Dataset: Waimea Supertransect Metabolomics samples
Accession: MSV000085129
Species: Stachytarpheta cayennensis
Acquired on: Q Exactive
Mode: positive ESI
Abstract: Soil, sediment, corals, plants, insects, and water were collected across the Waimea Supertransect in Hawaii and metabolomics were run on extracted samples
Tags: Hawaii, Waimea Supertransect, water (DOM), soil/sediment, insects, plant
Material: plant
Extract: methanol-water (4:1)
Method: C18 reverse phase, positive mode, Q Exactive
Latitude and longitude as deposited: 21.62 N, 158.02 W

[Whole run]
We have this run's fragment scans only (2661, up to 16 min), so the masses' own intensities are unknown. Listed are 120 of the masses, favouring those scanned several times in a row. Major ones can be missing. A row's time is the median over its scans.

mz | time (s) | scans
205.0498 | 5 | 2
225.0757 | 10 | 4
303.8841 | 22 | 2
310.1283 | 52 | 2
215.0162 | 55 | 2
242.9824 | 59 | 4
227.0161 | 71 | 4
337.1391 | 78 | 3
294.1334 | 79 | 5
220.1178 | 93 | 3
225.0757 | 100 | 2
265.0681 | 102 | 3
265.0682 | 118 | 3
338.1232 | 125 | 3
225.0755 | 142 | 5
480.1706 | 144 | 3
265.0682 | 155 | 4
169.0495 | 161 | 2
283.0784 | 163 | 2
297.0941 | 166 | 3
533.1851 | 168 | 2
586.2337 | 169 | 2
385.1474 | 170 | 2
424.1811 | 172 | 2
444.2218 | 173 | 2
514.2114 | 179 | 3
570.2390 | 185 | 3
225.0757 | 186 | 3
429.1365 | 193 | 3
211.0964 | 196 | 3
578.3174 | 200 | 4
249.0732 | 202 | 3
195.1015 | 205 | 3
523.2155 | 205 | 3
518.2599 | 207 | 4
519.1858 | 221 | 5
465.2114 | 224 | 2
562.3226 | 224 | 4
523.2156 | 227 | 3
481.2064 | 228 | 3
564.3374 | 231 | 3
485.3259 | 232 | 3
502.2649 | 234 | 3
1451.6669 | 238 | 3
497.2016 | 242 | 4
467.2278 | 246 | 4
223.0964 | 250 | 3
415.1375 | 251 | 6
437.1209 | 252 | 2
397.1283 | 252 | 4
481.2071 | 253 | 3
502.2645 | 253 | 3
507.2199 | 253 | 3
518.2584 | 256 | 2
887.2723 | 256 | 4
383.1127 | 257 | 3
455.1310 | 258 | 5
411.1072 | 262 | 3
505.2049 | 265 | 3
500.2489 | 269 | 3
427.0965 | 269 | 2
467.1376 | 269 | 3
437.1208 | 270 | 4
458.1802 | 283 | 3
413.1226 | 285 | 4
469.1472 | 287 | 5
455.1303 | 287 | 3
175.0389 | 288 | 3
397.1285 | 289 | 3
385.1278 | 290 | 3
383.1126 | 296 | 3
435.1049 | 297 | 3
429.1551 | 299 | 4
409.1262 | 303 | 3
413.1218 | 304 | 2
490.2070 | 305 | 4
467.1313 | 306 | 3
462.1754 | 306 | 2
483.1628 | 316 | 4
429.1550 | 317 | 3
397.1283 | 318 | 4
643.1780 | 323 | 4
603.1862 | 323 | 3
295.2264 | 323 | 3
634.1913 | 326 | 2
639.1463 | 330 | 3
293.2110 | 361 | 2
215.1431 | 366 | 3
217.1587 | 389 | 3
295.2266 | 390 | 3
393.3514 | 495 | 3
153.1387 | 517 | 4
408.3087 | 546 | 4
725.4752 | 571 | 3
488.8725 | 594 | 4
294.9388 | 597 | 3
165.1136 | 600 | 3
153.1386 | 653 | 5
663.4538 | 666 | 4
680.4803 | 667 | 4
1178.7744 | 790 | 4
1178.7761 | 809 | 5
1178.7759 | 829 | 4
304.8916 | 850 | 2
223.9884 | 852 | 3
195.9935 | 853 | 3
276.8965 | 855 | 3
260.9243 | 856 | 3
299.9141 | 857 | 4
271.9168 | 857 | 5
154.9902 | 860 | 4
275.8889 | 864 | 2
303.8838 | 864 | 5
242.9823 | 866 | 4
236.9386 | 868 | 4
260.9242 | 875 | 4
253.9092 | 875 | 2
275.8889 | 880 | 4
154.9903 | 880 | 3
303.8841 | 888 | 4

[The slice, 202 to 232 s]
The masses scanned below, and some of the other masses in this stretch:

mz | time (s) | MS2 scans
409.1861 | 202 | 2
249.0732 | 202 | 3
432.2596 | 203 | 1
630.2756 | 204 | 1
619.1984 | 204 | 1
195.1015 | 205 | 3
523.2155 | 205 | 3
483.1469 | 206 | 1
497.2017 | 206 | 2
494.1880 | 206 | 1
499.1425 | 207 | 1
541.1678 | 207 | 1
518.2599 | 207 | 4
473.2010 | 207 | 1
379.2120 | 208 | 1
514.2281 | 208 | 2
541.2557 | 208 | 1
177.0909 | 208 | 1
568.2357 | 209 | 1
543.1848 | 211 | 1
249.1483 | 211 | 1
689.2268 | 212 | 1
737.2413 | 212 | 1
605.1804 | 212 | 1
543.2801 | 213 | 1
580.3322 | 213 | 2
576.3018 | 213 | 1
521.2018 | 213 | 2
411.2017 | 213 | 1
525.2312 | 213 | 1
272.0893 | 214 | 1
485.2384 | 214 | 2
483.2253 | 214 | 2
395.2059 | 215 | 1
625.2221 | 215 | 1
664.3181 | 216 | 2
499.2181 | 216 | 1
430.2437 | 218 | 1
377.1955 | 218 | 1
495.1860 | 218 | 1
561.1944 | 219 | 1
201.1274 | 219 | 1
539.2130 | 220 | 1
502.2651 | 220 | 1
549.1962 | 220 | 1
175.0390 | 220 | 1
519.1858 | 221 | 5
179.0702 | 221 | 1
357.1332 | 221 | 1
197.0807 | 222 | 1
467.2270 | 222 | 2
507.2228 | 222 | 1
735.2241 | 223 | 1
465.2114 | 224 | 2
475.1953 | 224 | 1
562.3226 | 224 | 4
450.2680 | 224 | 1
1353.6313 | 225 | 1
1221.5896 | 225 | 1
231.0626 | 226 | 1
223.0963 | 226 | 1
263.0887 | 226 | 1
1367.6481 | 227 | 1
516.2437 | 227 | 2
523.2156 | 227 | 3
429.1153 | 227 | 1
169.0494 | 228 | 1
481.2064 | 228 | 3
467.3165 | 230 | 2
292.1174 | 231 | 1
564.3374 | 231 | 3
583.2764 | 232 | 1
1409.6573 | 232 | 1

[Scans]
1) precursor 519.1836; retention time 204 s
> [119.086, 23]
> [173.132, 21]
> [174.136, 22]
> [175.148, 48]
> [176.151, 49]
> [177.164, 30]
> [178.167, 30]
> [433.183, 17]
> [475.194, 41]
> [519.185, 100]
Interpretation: Best ion formula, uncertain: C24H32NaO11+.
Annotated peaks: 519.185 = C24H32NaO11+ (precursor); 475.194 = C23H32NaO9+ loss of CO2; 433.183 = C21H30NaO8+ loss of C3H2O3; 177.164 = C13H21+; 175.148 = C13H19+; 173.132 = C13H17+; 119.086 = C9H11+

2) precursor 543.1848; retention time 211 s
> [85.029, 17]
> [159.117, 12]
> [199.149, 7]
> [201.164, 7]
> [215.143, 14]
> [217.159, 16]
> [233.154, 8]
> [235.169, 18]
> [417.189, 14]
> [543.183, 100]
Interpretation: Low-mass fragments fit 159.117 C12H15+, 85.029 C4H5O2+. Formula: undetermined. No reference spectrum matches.

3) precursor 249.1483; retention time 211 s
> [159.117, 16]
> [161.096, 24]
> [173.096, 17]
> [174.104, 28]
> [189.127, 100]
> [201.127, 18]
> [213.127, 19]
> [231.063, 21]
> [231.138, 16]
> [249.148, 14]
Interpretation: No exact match. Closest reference: Artemisin, CC1=C2C3OC(=O)C(C)C3C(O)CC2(C)C=CC1=O ([M+H]+ 263.1278), shifted by -13.9793 (+H2 -O). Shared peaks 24, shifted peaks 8. That gives C15H20O3 ([M+H]+). The scaffold is a hypothesis.
Annotated peaks: 249.148 = C15H21O3+ (precursor); 231.138 = C15H19O2+ loss of H2O; 213.127 = C15H17O+ loss of 2 H2O; 201.127 = C14H17O+ loss of CH4O2; 189.127 = C13H17O+ loss of C2H4O2; 174.104 = C12H14O+•; 173.096 = C12H13O+ loss of C3H8O2; 161.096 = C11H13O+ loss of C4H8O2; 159.117 = C12H15+ loss of C3H6O3

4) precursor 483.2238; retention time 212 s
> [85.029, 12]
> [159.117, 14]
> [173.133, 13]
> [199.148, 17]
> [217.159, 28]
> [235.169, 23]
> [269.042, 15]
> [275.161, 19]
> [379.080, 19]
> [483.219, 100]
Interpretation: Ion formula C24H35O10+; adduct and structure open.
Annotated peaks: 483.219 = C24H35O10+ (precursor); 235.169 = C15H23O2+; 217.159 = C15H21O+; 199.148 = C15H19+; 173.133 = C13H17+; 159.117 = C12H15+; 85.029 = C4H5O2+

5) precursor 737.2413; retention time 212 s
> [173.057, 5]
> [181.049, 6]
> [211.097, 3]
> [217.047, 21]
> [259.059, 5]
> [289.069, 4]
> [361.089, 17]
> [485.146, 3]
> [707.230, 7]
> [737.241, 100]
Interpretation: Likely formula C36H42O15 ([M+Na]+, ion C36H42NaO15+).
Annotated peaks: 737.241 = C36H42NaO15+ (precursor); 485.146 = C25H25O10+; 361.089 = C16H18NaO8+; 289.069 = C13H14NaO6+; 259.059 = C12H12NaO5+; 217.047 = C10H10NaO4+; 211.097 = C11H15O4+; 181.049 = C9H9O4+; 173.057 = C9H10NaO2+

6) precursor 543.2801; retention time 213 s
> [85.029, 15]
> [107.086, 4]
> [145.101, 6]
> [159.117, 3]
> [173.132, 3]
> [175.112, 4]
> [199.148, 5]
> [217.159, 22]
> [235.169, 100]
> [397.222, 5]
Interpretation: Ion formula C27H43O11+; adduct and structure open. Likely class: Prenol lipids.
Annotated peaks: 397.222 = C21H33O7+; 235.169 = C15H23O2+; 217.159 = C15H21O+; 199.148 = C15H19+; 145.101 = C11H13+; 85.029 = C4H5O2+

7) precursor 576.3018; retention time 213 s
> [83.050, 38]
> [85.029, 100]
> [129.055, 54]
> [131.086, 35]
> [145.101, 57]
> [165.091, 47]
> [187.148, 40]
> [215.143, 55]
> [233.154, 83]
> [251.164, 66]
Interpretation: Likely formula C27H42O12 ([M+NH4]+, ion C27H46NO12+).
Annotated peaks: 251.164 = C15H23O3+; 233.154 = C15H21O2+; 215.143 = C15H19O+; 187.148 = C14H19+; 165.091 = C10H13O2+; 145.101 = C11H13+; 131.086 = C10H11+; 129.055 = C6H9O3+; 85.029 = C4H5O2+; 83.050 = C5H7O+

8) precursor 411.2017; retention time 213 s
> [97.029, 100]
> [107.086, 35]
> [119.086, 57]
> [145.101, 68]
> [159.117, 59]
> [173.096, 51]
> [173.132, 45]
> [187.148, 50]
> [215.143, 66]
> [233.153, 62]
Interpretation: Likely formula C21H30O8 ([M+H]+, ion C21H31O8+).
Annotated peaks: 233.153 = C15H21O2+; 215.143 = C15H19O+; 187.148 = C14H19+; 173.132 = C13H17+; 173.096 = C12H13O+; 159.117 = C12H15+; 145.101 = C11H13+; 119.086 = C9H11+; 107.086 = C8H11+; 97.029 = C5H5O2+

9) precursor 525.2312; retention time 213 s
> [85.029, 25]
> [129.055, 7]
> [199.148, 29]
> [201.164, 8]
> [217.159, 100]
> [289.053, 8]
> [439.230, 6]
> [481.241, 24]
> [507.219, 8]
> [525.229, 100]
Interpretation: Likely formula C24H38O11 ([M+Na]+, ion C24H38NaO11+). A better scan would help confirm this.
Annotated peaks: 525.229 = C24H38NaO11+ (precursor); 481.241 = C23H38NaO9+ loss of CO2; 439.230 = C21H36NaO8+ loss of C3H2O3; 289.053 = C9H14NaO9+; 217.159 = C15H21O+; 201.164 = C15H21+; 199.148 = C15H19+; 129.055 = C6H9O3+; 85.029 = C4H5O2+

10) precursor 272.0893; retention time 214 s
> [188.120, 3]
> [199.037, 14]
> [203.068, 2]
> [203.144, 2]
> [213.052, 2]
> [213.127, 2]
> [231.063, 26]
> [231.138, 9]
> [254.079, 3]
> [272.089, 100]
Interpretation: Best ion formula, uncertain: C13H15NNaO4+. This ion alone may not settle the call.
Annotated peaks: 272.089 = C13H15NNaO4+ (precursor); 254.079 = C13H13NNaO3+ loss of H2O; 231.063 = C11H12NaO4+ loss of C2H3N; 213.052 = C11H10NaO3+ loss of C2H5NO; 203.068 = C10H12NaO3+ loss of C3H3NO; 199.037 = C10H8NaO3+ loss of C3H7NO

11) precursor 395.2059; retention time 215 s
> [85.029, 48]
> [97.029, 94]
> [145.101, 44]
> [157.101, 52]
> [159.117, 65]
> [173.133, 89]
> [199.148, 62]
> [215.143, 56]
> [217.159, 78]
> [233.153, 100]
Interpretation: Ion formula C21H31O7+; adduct and structure open.
Annotated peaks: 233.153 = C15H21O2+; 217.159 = C15H21O+; 215.143 = C15H19O+; 199.148 = C15H19+; 173.133 = C13H17+; 159.117 = C12H15+; 157.101 = C12H13+; 145.101 = C11H13+; 97.029 = C5H5O2+; 85.029 = C4H5O2+

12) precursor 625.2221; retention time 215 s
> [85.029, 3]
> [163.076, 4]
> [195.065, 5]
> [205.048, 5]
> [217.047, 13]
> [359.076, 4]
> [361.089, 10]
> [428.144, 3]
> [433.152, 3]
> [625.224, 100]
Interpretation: Low-mass fragments fit 85.029 C4H5O2+. Formula: undetermined. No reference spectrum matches.

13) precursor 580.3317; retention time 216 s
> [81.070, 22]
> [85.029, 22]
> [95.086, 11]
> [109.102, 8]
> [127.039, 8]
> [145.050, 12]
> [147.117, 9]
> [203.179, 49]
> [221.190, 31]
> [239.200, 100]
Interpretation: Likely formula C27H46O12 ([M+NH4]+, ion C27H50NO12+).
Annotated peaks: 239.200 = C15H27O2+; 221.190 = C15H25O+; 203.179 = C15H23+; 147.117 = C11H15+; 145.050 = C6H9O4+; 127.039 = C6H7O3+; 109.102 = C8H13+; 95.086 = C7H11+; 85.029 = C4H5O2+; 81.070 = C6H9+

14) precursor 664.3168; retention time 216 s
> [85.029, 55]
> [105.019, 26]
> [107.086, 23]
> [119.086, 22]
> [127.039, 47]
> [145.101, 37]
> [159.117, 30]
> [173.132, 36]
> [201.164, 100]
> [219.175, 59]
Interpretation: Likely formula C30H46O15 ([M+NH4]+, ion C30H50NO15+). Likely class: Prenol lipids.
Annotated peaks: 219.175 = C15H23O+; 201.164 = C15H21+; 173.132 = C13H17+; 159.117 = C12H15+; 145.101 = C11H13+; 127.039 = C6H7O3+; 119.086 = C9H11+; 107.086 = C8H11+; 105.019 = C3H5O4+; 85.029 = C4H5O2+

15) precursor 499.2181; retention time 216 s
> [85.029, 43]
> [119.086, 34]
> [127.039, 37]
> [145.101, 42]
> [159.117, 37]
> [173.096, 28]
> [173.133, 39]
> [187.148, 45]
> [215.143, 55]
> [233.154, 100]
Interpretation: Ion formula C24H35O11+; adduct and structure open.
Annotated peaks: 233.154 = C15H21O2+; 215.143 = C15H19O+; 187.148 = C14H19+; 173.133 = C13H17+; 173.096 = C12H13O+; 159.117 = C12H15+; 145.101 = C11H13+; 127.039 = C6H7O3+; 119.086 = C9H11+; 85.029 = C4H5O2+

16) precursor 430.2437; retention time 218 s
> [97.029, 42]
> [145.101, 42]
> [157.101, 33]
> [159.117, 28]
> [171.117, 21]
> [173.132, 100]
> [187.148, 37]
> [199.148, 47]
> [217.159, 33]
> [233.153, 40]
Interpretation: Likely formula C21H32O8 ([M+NH4]+, ion C21H36NO8+). Likely class: Prenol lipids.
Annotated peaks: 233.153 = C15H21O2+; 217.159 = C15H21O+; 199.148 = C15H19+; 187.148 = C14H19+; 173.132 = C13H17+; 171.117 = C13H15+; 159.117 = C12H15+; 157.101 = C12H13+; 145.101 = C11H13+; 97.029 = C5H5O2+

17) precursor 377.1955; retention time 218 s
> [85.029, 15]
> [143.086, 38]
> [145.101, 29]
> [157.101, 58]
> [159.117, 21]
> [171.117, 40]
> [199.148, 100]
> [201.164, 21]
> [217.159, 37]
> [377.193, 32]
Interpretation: Elutes with scan 16, and the two masses fit one molecule, C21H32O8, as [M+NH4]+ there and [M+H-2H2O]+ here. So this ion is probably C21H29O6+.
Annotated peaks: 377.193 = C21H29O6+ (precursor); 217.159 = C15H21O+; 201.164 = C15H21+; 199.148 = C15H19+; 171.117 = C13H15+; 159.117 = C12H15+; 157.101 = C12H13+; 145.101 = C11H13+; 143.086 = C11H11+; 85.029 = C4H5O2+

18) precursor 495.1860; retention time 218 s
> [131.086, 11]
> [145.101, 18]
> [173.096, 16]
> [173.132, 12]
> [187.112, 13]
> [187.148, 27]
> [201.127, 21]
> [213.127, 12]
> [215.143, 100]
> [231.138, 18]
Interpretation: Ion C24H31O11+; neutral C24H30O11, RDBE 10; structure open.
Annotated peaks: 231.138 = C15H19O2+; 215.143 = C15H19O+; 213.127 = C15H17O+; 201.127 = C14H17O+; 187.148 = C14H19+; 187.112 = C13H15O+; 173.132 = C13H17+; 173.096 = C12H13O+; 145.101 = C11H13+; 131.086 = C10H11+

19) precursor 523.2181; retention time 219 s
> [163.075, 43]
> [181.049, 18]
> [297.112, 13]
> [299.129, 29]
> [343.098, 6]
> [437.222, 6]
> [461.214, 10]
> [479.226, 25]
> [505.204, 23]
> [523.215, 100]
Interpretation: Formula: undetermined. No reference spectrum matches.

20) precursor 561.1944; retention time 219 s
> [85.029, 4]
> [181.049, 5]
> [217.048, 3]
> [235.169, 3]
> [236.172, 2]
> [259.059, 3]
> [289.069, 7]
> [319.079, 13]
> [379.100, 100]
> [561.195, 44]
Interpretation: Likely formula C26H34O12 ([M+Na]+, ion C26H34NaO12+).
Annotated peaks: 561.195 = C26H34NaO12+ (precursor); 379.100 = C16H20NaO9+; 319.079 = C14H16NaO7+; 289.069 = C13H14NaO6+; 181.049 = C9H9O4+

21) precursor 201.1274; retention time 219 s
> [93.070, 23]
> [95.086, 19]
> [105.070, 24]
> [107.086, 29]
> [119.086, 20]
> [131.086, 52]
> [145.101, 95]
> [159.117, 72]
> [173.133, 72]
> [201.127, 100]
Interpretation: Ion formula C14H17O+; adduct and structure open. A better scan would help confirm this.
Annotated peaks: 201.127 = C14H17O+ (precursor); 173.133 = C13H17+ loss of CO; 159.117 = C12H15+ loss of C2H2O; 145.101 = C11H13+ loss of C3H4O; 131.086 = C10H11+ loss of C4H6O; 119.086 = C9H11+ loss of C5H6O; 107.086 = C8H11+ loss of C6H6O; 105.070 = C8H9+ loss of C6H8O; 95.086 = C7H11+; 93.070 = C7H9+

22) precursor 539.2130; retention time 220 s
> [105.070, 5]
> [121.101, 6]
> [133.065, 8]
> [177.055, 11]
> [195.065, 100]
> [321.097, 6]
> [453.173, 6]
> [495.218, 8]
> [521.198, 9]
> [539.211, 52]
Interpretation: Comes out with scan 20, and the two masses fit one molecule, C26H34O12, as [M+Na]+ there and [M+H]+ here. That would make the ion C26H35O12+.
Annotated peaks: 539.211 = C26H35O12+ (precursor); 321.097 = C16H17O7+; 195.065 = C10H11O4+; 177.055 = C10H9O3+; 133.065 = C9H9O+; 121.101 = C9H13+; 105.070 = C8H9+

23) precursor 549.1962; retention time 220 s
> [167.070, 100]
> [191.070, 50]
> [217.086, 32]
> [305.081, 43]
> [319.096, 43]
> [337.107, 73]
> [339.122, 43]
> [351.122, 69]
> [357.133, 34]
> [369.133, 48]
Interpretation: [M+H]+ of C27H32O12; a weak lead is COc1cc(C2Oc3c(OC)cc(C=CC=O)cc3C2COC2OC(CO)C(O)C(O)C2O)cc(OC)c1O or something close to it. Likely class: 2-arylbenzofuran flavonoids.
Annotated peaks: 369.133 = C21H21O6+; 357.133 = C20H21O6+; 351.122 = C21H19O5+; 339.122 = C20H19O5+; 337.107 = C20H17O5+; 217.086 = C13H13O3+; 191.070 = C11H11O3+; 167.070 = C9H11O3+
Chance of each structure for C27H32O12 [M+H]+: COc1cc(C2Oc3c(OC)cc(C=CC=O)cc3C2COC2OC(CO)C(O)C(O)C2O)cc(OC)c1O 29%; none of these 71%

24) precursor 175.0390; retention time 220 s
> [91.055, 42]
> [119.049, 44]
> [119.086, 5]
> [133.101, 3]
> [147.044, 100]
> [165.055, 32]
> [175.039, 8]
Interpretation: Ion formula C10H7O3+; adduct and structure open.
Annotated peaks: 175.039 = C10H7O3+ (precursor); 147.044 = C9H7O2+ loss of CO; 119.049 = C8H7O+ loss of C2O2; 91.055 = C7H7+ loss of C3O3

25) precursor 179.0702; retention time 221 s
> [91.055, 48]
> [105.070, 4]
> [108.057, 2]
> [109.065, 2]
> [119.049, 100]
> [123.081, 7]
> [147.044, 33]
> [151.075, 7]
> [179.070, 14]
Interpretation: Ion formula C10H11O3+; adduct and structure open.
Annotated peaks: 179.070 = C10H11O3+ (precursor); 151.075 = C9H11O2+ loss of CO; 147.044 = C9H7O2+ loss of CH4O; 123.081 = C8H11O+ loss of C2O2; 119.049 = C8H7O+ loss of C2H4O2; 91.055 = C7H7+ loss of C3H4O3

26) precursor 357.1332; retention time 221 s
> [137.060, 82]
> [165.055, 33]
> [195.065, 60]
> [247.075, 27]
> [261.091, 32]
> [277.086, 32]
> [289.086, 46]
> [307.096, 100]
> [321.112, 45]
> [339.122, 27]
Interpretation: Ion formula C20H21O6+; adduct and structure open.
Annotated peaks: 339.122 = C20H19O5+ loss of H2O; 321.112 = C20H17O4+ loss of 2 H2O; 307.096 = C19H15O4+; 289.086 = C19H13O3+; 277.086 = C18H13O3+; 261.091 = C18H13O2+; 247.075 = C17H11O2+; 195.065 = C10H11O4+; 165.055 = C9H9O3+; 137.060 = C8H9O2+

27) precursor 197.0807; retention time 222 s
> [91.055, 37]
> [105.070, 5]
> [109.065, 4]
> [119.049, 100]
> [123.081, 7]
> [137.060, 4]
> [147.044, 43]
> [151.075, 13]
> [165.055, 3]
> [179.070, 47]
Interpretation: Likely formula C10H12O4 ([M+H]+, ion C10H13O4+).
Annotated peaks: 179.070 = C10H11O3+ loss of H2O; 151.075 = C9H11O2+ loss of CH2O2; 147.044 = C9H7O2+; 137.060 = C8H9O2+ loss of C2H4O2; 123.081 = C8H11O+ loss of C2H2O3; 119.049 = C8H7O+ loss of C2H6O3; 105.070 = C8H9+ loss of C2H4O4; 91.055 = C7H7+

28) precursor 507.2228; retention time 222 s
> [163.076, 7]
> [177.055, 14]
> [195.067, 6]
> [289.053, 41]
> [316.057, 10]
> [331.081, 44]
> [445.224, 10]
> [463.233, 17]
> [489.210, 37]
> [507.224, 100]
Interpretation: Neutral losses: CO2 to 463.233. Formula: undetermined. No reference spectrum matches.

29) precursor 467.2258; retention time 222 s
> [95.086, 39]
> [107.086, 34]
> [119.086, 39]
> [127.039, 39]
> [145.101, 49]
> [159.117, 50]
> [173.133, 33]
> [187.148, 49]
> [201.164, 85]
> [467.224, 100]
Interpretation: Low-mass fragments fit 173.133 C13H17+, 159.117 C12H15+, 145.101 C11H13+, 127.039 C6H7O3+, 119.086 C9H11+, 107.086 C8H11+, 95.086 C7H11+. Formula candidates: C22H36NaO9+, score 0.09. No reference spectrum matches.

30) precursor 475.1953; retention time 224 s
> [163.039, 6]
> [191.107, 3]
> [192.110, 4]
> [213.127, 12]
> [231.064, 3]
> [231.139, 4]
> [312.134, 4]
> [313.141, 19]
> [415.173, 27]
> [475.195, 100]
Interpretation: Likely formula C23H32O9 ([M+Na]+, ion C23H32NaO9+).
Annotated peaks: 475.195 = C23H32NaO9+ (precursor); 415.173 = C21H28NaO7+ loss of C2H4O2; 313.141 = C17H22NaO4+; 312.134 = C17H21NaO4+•; 231.139 = C15H19O2+; 231.064 = C11H12NaO4+; 213.127 = C15H17O+; 191.107 = C12H15O2+; 163.039 = C9H7O3+

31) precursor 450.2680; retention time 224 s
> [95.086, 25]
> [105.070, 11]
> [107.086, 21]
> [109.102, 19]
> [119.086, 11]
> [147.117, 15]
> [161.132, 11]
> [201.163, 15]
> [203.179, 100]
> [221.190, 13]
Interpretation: Likely formula C21H36O9 ([M+NH4]+, ion C21H40NO9+).
Annotated peaks: 221.190 = C15H25O+; 203.179 = C15H23+; 201.163 = C15H21+; 161.132 = C12H17+; 147.117 = C11H15+; 119.086 = C9H11+; 109.102 = C8H13+; 107.086 = C8H11+; 105.070 = C8H9+; 95.086 = C7H11+

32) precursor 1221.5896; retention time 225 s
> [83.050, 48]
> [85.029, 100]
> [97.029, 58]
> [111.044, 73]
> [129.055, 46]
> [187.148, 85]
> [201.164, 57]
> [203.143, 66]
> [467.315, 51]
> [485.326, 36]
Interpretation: Ion formula C58H93O27+; adduct and structure open. Likely class: Prenol lipids.
Annotated peaks: 485.326 = C30H45O5+; 467.315 = C30H43O4+; 203.143 = C14H19O+; 201.164 = C15H21+; 187.148 = C14H19+; 129.055 = C6H9O3+; 111.044 = C6H7O2+; 97.029 = C5H5O2+; 85.029 = C4H5O2+; 83.050 = C5H7O+

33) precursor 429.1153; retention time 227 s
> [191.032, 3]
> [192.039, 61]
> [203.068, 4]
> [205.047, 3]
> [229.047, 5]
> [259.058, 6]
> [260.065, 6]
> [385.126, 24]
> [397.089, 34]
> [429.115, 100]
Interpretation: Likely formula C20H22O9 ([M+Na]+, ion C20H22NaO9+).
Annotated peaks: 429.115 = C20H22NaO9+ (precursor); 397.089 = C19H18NaO8+ loss of CH4O; 385.126 = C19H22NaO7+ loss of CO2; 259.058 = C12H12NaO5+; 229.047 = C11H10NaO4+; 205.047 = C9H10NaO4+; 203.068 = C10H12NaO3+; 192.039 = C8H9NaO4+•; 191.032 = C8H8NaO4+

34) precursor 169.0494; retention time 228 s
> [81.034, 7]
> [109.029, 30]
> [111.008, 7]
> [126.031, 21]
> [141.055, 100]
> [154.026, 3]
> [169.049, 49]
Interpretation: Likely formula C8H8O4 ([M+H]+, ion C8H9O4+).
Annotated peaks: 169.049 = C8H9O4+ (precursor); 141.055 = C7H9O3+ loss of CO; 126.031 = C6H6O3+•; 111.008 = C5H3O3+ loss of C3H6O; 109.029 = C6H5O2+ loss of C2H4O2; 81.034 = C5H5O+ loss of C3H4O3

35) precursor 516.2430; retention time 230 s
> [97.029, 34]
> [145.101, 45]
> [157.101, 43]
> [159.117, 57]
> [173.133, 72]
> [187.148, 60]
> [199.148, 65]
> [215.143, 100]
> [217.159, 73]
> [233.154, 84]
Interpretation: Likely formula C24H34O11 ([M+NH4]+, ion C24H38NO11+).
Annotated peaks: 233.154 = C15H21O2+; 217.159 = C15H21O+; 215.143 = C15H19O+; 199.148 = C15H19+; 187.148 = C14H19+; 173.133 = C13H17+; 159.117 = C12H15+; 157.101 = C12H13+; 145.101 = C11H13+; 97.029 = C5H5O2+

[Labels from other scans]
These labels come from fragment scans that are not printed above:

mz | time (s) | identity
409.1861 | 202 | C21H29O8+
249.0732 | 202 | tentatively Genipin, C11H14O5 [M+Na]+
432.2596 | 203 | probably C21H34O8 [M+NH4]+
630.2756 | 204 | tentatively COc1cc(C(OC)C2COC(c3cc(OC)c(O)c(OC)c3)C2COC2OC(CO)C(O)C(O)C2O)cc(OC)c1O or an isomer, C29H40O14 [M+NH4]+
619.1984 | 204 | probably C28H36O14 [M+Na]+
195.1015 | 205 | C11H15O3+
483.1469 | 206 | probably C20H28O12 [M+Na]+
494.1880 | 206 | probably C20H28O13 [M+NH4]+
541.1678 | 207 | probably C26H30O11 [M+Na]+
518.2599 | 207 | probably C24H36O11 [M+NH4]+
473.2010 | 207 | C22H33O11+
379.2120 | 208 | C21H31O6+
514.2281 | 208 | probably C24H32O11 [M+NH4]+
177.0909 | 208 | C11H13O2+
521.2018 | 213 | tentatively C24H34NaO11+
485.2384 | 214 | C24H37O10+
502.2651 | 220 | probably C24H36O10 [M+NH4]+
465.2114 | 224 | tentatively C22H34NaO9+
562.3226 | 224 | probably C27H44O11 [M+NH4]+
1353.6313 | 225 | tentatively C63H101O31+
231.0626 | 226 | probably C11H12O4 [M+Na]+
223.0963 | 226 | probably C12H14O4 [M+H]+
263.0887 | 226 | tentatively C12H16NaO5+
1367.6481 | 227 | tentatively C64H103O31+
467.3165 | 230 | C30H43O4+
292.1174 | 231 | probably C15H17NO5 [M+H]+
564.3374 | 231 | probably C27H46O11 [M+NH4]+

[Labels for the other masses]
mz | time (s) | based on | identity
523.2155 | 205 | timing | probably [M+Na]+ of the molecule that gives 518.2599 (C24H36O11)
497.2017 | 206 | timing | probably [M+H]+ of the molecule that gives 514.2281 (C24H32O11)
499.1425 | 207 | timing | probably [M+Na]+ of the molecule that gives 494.1880 (C20H28O13)
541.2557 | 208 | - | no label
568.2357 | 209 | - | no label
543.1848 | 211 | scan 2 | no label
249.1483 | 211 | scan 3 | probably C15H20O3 [M+H]+
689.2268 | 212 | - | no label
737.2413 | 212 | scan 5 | probably C36H42O15 [M+Na]+
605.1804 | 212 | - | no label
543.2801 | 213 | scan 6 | C27H43O11+
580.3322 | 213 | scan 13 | probably C27H46O12 [M+NH4]+
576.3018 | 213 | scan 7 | probably C27H42O12 [M+NH4]+
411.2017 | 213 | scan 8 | probably C21H30O8 [M+H]+
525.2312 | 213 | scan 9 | probably C24H38O11 [M+Na]+
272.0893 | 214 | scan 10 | tentatively C13H15NNaO4+
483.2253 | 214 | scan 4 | C24H35O10+
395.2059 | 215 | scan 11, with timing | probably [M+H-H2O]+ of the molecule that gives 430.2437 (C21H32O8)
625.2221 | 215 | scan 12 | no label
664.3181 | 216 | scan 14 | probably C30H46O15 [M+NH4]+
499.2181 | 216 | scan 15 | C24H35O11+
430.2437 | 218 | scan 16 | probably C21H32O8 [M+NH4]+
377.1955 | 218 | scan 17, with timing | probably [M+H-2H2O]+ of the molecule that gives 430.2437 (C21H32O8)
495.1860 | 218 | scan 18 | C24H31O11+
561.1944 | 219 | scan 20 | probably C26H34O12 [M+Na]+
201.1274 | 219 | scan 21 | probably C14H17O+
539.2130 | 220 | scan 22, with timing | probably [M+H]+ of the molecule that gives 561.1944 (C26H34O12)
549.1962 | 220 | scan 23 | tentatively COc1cc(C2Oc3c(OC)cc(C=CC=O)cc3C2COC2OC(CO)C(O)C(O)C2O)cc(OC)c1O or an isomer, C27H32O12 [M+H]+
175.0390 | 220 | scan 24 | C10H7O3+
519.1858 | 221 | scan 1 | tentatively C24H32NaO11+
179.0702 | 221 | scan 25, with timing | probably [M+H-H2O]+ of the molecule that gives 197.0807 (C10H12O4)
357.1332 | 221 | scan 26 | C20H21O6+
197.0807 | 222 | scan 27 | probably C10H12O4 [M+H]+
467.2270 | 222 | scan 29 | no label
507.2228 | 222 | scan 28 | no label
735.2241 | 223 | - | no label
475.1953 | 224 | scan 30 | probably C23H32O9 [M+Na]+
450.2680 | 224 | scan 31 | probably C21H36O9 [M+NH4]+
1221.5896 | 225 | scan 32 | C58H93O27+
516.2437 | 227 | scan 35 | probably C24H34O11 [M+NH4]+
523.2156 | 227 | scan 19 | no label
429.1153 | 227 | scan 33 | probably C20H22O9 [M+Na]+
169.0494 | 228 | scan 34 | probably C8H8O4 [M+H]+
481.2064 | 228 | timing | probably [M+H-H2O]+ of the molecule that gives 516.2437 (C24H34O11)
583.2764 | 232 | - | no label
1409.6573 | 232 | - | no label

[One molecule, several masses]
- At 206 s, 2 masses probably come from one molecule, C20H28O13: 494.1880 [M+NH4]+ and 499.1425 [M+Na]+.
- At 207 s, 2 masses probably come from one molecule, C24H36O11: 518.2599 [M+NH4]+ and 523.2155 [M+Na]+.
- At 208 s, 2 masses probably come from one molecule, C24H32O11: 514.2281 [M+NH4]+ and 497.2017 [M+H]+.
- At 218 s, 3 masses probably come from one molecule, C21H32O8: 430.2437 [M+NH4]+, 395.2059 [M+H-H2O]+ and 377.1955 [M+H-2H2O]+.
- At 219 s, 2 masses probably come from one molecule, C26H34O12: 561.1944 [M+Na]+ and 539.2130 [M+H]+.
- At 222 s, 2 masses probably come from one molecule, C10H12O4: 197.0807 [M+H]+ and 179.0702 [M+H-H2O]+.
- At 227 s, 2 masses probably come from one molecule, C24H34O11: 516.2437 [M+NH4]+ and 481.2064 [M+H-H2O]+.